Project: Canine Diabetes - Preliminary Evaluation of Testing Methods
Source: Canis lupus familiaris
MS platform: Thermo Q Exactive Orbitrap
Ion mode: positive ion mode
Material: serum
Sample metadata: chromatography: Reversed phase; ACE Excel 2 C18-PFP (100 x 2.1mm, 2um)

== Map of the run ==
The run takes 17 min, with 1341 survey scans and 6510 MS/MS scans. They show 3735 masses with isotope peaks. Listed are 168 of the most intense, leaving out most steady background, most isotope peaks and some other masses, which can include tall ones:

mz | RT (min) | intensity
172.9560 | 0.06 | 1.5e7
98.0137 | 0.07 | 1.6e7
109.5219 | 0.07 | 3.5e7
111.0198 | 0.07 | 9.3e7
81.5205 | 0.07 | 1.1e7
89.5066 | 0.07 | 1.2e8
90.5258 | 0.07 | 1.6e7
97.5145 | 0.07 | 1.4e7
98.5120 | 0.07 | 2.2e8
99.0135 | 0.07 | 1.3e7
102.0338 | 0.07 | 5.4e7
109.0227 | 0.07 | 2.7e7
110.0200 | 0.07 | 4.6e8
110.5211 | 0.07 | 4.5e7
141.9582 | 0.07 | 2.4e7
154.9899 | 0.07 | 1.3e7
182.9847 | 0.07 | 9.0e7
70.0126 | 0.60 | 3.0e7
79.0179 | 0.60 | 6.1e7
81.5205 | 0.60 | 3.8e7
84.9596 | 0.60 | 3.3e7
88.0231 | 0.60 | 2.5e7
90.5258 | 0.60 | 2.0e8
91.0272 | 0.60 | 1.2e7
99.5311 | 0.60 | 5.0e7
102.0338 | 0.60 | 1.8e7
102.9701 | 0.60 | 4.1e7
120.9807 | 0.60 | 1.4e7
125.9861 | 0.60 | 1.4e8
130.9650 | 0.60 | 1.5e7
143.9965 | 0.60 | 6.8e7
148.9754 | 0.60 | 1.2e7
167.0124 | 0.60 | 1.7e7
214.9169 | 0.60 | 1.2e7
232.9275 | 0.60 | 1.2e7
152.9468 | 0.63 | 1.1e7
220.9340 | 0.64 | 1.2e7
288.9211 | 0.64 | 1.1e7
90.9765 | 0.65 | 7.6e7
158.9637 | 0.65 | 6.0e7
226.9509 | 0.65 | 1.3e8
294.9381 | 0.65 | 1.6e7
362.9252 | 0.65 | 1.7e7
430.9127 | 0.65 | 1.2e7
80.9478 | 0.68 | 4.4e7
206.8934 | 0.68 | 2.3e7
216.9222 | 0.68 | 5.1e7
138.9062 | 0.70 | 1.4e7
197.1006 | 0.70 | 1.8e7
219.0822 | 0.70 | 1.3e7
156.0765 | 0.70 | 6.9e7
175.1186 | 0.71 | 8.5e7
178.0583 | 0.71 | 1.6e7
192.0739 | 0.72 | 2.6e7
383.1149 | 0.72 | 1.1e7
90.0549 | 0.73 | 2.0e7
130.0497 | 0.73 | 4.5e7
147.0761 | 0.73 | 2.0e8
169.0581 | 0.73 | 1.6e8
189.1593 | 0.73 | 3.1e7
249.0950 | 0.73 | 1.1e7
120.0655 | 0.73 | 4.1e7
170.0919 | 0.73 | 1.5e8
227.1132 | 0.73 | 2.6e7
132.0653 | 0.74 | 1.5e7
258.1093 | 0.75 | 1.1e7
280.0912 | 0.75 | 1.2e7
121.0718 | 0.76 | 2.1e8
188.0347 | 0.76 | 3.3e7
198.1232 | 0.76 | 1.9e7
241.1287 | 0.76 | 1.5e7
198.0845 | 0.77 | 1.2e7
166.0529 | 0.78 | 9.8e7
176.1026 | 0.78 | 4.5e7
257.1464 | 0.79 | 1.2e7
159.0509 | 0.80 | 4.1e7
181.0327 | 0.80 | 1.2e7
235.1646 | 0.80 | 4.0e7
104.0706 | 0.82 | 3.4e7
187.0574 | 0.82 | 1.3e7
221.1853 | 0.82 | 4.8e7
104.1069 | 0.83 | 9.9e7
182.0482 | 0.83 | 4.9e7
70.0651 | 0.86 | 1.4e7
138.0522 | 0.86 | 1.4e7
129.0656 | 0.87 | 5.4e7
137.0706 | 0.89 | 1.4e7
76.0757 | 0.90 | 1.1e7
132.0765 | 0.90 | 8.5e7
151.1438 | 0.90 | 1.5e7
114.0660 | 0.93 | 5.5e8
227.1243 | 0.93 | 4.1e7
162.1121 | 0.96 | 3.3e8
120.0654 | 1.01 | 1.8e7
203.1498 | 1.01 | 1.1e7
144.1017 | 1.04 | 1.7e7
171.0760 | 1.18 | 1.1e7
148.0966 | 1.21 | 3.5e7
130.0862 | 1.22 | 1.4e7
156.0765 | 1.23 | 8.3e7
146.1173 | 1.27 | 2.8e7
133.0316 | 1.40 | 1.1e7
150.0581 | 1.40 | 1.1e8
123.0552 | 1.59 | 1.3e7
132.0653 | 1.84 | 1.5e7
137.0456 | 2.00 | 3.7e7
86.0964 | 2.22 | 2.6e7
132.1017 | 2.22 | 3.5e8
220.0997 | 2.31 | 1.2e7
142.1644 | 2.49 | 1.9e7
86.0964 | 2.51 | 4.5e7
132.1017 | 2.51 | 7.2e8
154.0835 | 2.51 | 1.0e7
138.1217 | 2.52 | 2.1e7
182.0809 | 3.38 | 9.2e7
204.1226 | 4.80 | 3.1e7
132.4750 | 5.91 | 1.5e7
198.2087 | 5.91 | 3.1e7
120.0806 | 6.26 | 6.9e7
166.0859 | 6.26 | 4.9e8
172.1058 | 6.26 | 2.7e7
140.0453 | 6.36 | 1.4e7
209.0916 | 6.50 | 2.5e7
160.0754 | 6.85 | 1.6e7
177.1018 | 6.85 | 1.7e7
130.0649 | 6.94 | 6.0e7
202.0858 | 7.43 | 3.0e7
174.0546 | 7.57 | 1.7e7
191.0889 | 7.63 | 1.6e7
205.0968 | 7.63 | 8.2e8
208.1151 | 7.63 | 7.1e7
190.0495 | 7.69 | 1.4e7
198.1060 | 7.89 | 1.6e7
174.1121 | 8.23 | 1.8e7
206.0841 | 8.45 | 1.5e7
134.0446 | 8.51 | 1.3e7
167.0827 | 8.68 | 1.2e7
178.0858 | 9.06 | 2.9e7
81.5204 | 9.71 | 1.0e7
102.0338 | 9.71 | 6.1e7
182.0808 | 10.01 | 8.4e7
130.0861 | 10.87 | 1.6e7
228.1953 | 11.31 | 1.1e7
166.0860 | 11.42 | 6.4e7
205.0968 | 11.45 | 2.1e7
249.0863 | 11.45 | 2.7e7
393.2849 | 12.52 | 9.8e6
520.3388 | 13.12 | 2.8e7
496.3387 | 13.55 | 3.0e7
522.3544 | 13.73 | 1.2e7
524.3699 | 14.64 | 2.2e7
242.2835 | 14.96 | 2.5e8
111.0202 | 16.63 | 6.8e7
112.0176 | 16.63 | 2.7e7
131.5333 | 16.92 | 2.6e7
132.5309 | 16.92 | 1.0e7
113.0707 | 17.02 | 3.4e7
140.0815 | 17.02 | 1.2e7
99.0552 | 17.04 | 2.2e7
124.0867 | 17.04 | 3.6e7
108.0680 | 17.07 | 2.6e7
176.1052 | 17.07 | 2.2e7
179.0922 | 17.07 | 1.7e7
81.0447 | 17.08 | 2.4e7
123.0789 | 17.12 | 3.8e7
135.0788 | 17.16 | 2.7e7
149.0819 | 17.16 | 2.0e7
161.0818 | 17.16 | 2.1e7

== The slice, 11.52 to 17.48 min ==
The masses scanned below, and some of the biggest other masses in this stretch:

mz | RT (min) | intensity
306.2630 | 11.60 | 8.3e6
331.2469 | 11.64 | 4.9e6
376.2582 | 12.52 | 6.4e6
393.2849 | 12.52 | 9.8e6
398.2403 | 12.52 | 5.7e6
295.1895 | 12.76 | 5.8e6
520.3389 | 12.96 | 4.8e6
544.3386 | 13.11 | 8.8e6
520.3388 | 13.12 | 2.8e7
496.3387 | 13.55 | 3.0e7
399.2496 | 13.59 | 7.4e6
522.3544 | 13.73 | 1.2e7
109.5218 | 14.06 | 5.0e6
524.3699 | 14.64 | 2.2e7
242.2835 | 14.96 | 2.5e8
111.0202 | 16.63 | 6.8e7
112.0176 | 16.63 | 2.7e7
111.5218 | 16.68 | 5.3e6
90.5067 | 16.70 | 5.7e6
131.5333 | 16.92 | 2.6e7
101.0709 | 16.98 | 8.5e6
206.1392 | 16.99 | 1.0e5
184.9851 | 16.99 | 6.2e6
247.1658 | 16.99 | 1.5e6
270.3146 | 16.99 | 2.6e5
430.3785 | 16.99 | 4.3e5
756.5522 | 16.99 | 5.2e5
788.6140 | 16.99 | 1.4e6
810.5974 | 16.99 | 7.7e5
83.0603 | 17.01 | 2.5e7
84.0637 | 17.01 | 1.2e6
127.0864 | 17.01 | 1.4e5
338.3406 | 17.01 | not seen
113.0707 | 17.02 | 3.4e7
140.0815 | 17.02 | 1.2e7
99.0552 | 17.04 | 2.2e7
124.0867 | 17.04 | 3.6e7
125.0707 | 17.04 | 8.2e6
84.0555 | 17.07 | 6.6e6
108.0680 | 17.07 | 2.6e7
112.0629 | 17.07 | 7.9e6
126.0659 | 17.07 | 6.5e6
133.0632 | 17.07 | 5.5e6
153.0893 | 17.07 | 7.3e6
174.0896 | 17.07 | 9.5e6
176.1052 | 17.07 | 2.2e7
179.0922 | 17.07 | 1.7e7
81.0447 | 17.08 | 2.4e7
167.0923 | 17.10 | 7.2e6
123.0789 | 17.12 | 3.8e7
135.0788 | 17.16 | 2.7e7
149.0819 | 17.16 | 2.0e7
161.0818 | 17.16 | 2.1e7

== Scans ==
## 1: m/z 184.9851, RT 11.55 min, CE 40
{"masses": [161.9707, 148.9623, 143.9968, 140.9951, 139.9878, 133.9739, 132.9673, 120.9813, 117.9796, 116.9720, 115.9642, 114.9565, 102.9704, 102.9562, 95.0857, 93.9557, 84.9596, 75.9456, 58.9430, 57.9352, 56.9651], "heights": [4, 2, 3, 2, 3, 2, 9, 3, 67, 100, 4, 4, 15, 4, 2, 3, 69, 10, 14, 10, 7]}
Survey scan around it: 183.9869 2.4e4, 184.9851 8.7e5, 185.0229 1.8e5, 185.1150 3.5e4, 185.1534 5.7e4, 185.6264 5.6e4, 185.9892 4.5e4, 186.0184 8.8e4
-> Likely inorganic or metal-containing ion.

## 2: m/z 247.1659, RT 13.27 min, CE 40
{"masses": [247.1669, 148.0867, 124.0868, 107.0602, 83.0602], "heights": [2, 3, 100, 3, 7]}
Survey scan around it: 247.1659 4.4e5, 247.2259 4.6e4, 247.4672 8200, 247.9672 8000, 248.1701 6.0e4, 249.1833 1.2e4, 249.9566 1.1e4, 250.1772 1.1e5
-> Ion formula probably C12H19N6+.
Annotated peaks:
- 83.0602 = C4H7N2+ loss of C8H12N4
- 124.0868 = C6H10N3+ loss of C6H9N3
- 247.1669 = precursor

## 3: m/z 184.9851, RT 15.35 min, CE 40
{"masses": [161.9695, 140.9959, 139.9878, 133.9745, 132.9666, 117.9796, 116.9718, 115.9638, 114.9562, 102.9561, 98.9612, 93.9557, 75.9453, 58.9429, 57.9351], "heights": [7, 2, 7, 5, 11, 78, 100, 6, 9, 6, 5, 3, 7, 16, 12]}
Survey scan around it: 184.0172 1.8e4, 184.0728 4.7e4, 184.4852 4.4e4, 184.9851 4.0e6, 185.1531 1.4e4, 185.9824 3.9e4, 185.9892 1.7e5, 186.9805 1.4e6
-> Likely inorganic or metal-containing ion.

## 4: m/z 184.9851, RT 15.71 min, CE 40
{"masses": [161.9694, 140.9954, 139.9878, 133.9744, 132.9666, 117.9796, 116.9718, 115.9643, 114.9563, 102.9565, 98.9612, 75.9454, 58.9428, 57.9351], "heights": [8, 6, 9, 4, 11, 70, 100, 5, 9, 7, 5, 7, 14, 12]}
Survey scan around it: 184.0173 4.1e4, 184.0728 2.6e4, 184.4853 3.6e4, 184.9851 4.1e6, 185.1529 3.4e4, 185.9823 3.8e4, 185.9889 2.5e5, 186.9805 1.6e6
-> Likely inorganic or metal-containing ion.

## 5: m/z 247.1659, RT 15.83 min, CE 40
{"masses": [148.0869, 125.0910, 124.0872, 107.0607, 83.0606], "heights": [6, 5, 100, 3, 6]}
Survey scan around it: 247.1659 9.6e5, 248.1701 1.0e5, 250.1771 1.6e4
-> Ion formula probably C12H19N6+.
Annotated peaks:
- 83.0606 = C4H7N2+ loss of C8H12N4
- 124.0872 = C6H10N3+ loss of C6H9N3
- 148.0869 = C8H10N3+ loss of C4H9N3

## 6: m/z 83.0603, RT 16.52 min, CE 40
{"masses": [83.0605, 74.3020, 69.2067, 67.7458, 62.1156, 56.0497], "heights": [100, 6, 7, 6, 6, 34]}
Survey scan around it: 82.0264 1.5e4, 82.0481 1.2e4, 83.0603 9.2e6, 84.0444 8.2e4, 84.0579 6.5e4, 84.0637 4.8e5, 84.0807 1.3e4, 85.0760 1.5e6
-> C4H7N2+; most likely C4H6N2 as [M+H]+. No structure assigned. A better scan would help confirm this.
Annotated peaks:
- 56.0497 = C3H6N+ loss of HCN
- 83.0605 = precursor
Structure candidates for C4H6N2 [M+H]+, most likely first:
- 0.37 Fomepizole, Cc1cn[nH]c1
- 0.12 1-Methylimidazole, Cn1ccnc1
- 0.05 4-methylimidazole, Cc1cnc[nH]1
- 0.46 other

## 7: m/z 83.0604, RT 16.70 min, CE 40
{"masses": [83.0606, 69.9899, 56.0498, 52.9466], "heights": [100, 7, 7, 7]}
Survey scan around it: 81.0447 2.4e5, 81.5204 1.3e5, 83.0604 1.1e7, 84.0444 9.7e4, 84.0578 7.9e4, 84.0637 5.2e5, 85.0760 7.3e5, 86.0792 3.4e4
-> Ion formula probably C4H7N2+.

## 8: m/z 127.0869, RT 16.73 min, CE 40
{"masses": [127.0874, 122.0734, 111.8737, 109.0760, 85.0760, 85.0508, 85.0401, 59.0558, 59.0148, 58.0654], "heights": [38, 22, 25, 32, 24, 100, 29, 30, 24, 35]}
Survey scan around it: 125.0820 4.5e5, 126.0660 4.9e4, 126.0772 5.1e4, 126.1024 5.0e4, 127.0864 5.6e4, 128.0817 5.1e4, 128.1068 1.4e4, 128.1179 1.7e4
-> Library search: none. No confident formula. Precursor loses H2O to 109.0760, C2H2O to 85.0760, C3H6 to 85.0401.

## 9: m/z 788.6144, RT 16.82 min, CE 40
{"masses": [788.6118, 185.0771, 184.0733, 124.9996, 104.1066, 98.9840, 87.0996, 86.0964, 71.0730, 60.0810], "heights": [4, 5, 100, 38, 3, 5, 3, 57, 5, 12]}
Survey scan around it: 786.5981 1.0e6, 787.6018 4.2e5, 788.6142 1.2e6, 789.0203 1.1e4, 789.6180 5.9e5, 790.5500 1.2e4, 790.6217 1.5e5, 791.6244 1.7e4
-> Lipid: PC 36:1 (C44H86NO8P, [M+H]+).
Annotated peaks:
- 60.0810 = C3H10N+
- 86.0964 = C5H12N+
- 98.9840 = H4O4P+
- 124.9996 = C2H6O4P+
- 184.0733 = C5H15NO4P+
- 788.6118 = precursor

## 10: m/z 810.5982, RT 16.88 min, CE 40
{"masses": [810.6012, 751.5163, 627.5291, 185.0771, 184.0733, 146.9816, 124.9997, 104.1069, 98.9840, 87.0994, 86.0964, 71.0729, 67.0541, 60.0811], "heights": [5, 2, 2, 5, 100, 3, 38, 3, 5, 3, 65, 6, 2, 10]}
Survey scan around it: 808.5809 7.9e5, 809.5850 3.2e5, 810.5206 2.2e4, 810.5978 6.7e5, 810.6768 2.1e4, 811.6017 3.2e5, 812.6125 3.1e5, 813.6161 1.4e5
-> Comes out with scan 9, and the two masses fit one molecule, C44H86NO8P, as [M+H]+ there and [M+Na]+ here. From this scan alone: C46H85NO8P+; most likely C46H84NO8P as [M+H]+. No structure assigned. Likely class: Glycerophospholipids.
Annotated peaks:
- 60.0811 = C3H10N+
- 86.0964 = C5H12N+
- 98.9840 = H4O4P+
- 124.9997 = C2H6O4P+
- 184.0733 = C5H15NO4P+
- 810.6012 = precursor

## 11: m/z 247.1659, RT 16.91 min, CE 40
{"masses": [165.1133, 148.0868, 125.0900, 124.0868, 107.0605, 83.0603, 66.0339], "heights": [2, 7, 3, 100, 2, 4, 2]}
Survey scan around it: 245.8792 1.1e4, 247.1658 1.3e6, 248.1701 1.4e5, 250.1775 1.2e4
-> Ion formula probably C12H19N6+.
Annotated peaks:
- 83.0603 = C4H7N2+ loss of C8H12N4
- 124.0868 = C6H10N3+ loss of C6H9N3
- 148.0868 = C8H10N3+ loss of C4H9N3

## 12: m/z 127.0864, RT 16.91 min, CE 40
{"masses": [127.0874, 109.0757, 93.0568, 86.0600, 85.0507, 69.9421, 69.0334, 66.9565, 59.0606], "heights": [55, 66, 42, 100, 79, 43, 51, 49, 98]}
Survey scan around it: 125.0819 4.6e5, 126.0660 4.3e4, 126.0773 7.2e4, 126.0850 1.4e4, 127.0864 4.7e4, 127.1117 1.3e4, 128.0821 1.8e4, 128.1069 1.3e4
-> Ion formula probably C6H11N2O+.
Annotated peaks:
- 59.0606 = C2H7N2+ loss of C4H4O
- 69.0334 = C4H5O+ loss of C2H6N2
- 86.0600 = C4H8NO+ loss of C2H3N
- 93.0568 = C6H7N+•
- 109.0757 = C6H9N2+ loss of H2O
- 127.0874 = precursor

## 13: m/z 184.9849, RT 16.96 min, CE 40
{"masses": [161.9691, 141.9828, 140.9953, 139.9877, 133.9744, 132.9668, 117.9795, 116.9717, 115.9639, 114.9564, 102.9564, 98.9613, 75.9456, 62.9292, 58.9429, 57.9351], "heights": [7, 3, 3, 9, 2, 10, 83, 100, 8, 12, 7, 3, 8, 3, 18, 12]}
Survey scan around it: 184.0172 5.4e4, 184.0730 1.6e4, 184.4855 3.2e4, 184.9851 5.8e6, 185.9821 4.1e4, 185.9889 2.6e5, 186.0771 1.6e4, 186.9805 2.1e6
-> Likely inorganic or metal-containing ion.

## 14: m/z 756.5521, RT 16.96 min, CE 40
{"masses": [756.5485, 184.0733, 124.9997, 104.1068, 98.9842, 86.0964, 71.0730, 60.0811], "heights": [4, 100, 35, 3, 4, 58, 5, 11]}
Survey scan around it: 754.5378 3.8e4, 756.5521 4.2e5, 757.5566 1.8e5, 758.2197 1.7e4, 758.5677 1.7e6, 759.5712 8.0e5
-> Lipid: PC 34:3 (C42H78NO8P, [M+H]+).
Annotated peaks:
- 60.0811 = C3H10N+
- 86.0964 = C5H12N+
- 98.9842 = H4O4P+
- 124.9997 = C2H6O4P+
- 184.0733 = C5H15NO4P+
- 756.5485 = precursor

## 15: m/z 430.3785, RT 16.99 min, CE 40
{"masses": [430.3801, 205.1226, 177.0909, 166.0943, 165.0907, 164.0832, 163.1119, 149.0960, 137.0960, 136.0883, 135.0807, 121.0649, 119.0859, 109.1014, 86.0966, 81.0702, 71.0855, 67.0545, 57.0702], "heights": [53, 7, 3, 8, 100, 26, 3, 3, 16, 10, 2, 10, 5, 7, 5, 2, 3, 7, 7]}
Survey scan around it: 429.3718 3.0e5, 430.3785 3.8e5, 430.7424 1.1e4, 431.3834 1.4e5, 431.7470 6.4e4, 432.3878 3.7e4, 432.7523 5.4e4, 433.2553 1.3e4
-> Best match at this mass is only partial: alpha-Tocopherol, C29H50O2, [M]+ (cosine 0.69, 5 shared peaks). No confident formula.

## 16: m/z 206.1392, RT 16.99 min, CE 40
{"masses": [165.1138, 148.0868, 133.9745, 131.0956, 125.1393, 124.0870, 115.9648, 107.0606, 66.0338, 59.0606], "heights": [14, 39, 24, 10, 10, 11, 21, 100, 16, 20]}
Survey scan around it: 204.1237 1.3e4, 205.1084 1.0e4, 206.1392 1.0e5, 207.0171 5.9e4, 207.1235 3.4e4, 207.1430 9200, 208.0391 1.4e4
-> The ion is C10H16N5+. Another ion of the same compound would help confirm this.
Annotated peaks:
- 59.0606 = C2H7N2+ loss of C8H9N3
- 66.0338 = C4H4N+ loss of C6H12N4
- 107.0606 = C6H7N2+ loss of C4H9N3
- 124.0870 = C6H10N3+ loss of C4H6N2
- 148.0868 = C8H10N3+ loss of C2H6N2
- 165.1138 = C8H13N4+ loss of C2H3N

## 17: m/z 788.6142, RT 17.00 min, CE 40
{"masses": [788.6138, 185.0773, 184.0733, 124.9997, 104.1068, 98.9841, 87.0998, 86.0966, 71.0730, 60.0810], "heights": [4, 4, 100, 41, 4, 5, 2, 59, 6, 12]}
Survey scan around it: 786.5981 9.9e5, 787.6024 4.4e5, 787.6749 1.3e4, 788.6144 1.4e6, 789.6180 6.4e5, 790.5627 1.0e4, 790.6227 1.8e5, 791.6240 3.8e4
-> Level 3: PC 36:1 | C44H86NO8P | [M+H]+.
Annotated peaks:
- 60.0810 = C3H10N+
- 86.0966 = C5H12N+
- 98.9841 = H4O4P+
- 124.9997 = C2H6O4P+
- 184.0733 = C5H15NO4P+
- 788.6138 = precursor

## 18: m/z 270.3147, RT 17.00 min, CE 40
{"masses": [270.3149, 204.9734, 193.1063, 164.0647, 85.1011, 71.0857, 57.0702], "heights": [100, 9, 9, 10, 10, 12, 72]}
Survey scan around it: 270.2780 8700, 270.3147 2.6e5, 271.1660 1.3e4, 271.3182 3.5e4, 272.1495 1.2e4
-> The ion is C18H40N+. Likely class: Organonitrogen compounds.
Annotated peaks:
- 57.0702 = C4H9+
- 71.0857 = C5H11+ loss of C13H29N
- 85.1011 = C6H13+ loss of C12H27N
- 270.3149 = precursor

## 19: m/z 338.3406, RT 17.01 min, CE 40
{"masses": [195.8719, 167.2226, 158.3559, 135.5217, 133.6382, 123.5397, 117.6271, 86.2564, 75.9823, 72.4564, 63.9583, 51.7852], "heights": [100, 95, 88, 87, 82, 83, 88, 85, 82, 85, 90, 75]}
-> The ion is C22H44NO+. A better scan would help confirm this. Much of the strong signal is not assigned to this ion.

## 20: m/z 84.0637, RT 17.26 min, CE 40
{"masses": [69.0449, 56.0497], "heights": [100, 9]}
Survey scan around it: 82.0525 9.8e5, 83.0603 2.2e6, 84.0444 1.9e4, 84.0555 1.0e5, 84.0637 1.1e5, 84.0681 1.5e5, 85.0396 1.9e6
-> C4H7N2+; most likely C4H6N2 as [M+H]+. No structure assigned. What was isolated is the M+1 isotope of that ion. The spectrum may be mixed.

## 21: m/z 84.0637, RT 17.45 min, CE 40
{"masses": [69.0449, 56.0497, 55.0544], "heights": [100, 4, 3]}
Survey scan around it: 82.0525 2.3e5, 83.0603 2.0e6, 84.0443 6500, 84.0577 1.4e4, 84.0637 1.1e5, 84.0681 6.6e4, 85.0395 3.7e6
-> C4H7N2+; most likely C4H6N2 as [M+H]+. No structure assigned. What was isolated is the M+1 isotope of that ion.

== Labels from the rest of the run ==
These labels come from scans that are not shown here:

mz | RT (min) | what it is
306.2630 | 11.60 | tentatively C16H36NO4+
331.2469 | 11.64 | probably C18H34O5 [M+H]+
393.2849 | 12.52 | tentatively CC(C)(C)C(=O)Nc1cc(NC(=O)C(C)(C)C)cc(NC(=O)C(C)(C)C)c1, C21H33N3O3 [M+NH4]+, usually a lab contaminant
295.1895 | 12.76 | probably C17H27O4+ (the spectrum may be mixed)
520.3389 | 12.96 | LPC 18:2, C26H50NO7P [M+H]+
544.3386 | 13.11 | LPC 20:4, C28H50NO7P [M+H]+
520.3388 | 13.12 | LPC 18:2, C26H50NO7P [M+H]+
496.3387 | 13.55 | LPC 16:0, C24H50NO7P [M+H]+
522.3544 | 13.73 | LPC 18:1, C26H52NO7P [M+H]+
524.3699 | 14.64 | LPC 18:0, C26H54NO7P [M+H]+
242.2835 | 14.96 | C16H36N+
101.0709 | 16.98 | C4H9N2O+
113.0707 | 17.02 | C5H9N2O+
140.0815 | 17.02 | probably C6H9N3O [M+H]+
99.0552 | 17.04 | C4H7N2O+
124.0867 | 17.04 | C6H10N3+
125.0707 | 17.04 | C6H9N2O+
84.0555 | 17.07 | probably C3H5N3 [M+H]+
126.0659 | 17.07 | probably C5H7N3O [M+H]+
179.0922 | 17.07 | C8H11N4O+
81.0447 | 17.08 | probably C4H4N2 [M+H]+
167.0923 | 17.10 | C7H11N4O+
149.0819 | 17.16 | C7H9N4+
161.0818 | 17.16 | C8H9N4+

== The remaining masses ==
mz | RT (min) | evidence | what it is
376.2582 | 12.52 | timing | probably [M+H]+ of the molecule that gives 393.2849 (C21H33N3O3), usually a lab contaminant
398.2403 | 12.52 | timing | probably [M+Na]+ of the molecule that gives 393.2849 (C21H33N3O3), usually a lab contaminant
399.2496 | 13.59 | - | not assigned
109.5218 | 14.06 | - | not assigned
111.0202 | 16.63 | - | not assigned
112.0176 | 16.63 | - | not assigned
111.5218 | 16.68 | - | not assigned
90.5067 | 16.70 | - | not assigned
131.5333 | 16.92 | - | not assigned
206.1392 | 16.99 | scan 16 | probably C10H16N5+
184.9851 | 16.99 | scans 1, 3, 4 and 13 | probably an inorganic or metal-containing ion
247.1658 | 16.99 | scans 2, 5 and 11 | tentatively C12H19N6+
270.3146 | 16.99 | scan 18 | C18H40N+
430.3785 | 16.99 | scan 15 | not assigned
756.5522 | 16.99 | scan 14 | PC 34:3, C42H78NO8P [M+H]+
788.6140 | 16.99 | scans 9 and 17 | PC 36:1, C44H86NO8P [M+H]+
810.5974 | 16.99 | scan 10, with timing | probably C46H84NO8P [M+H]+, though it may just be [M+Na]+ of the molecule that gives 788.6140 (PC 36:1)
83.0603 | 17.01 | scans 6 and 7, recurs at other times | probably C4H6N2 [M+H]+ (perhaps background, or a peak's tail)
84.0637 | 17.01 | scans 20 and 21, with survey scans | probably an isotope peak of 83.0603
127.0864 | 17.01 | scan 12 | tentatively C6H11N2O+
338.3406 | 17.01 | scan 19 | probably C22H44NO+ (the spectrum may be mixed) (not in the survey scan, so doubtful)
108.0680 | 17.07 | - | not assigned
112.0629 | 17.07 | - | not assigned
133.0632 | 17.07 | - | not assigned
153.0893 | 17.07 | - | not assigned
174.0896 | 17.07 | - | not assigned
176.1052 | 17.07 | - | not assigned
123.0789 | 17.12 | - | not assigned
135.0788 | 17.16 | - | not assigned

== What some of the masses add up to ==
- At 12.52 min, 3 masses probably come from one molecule, tentatively CC(C)(C)C(=O)Nc1cc(NC(=O)C(C)(C)C)cc(NC(=O)C(C)(C)C)c1 (C21H33N3O3), usually a lab contaminant: 393.2849 [M+NH4]+, 376.2582 [M+H]+ and 398.2403 [M+Na]+.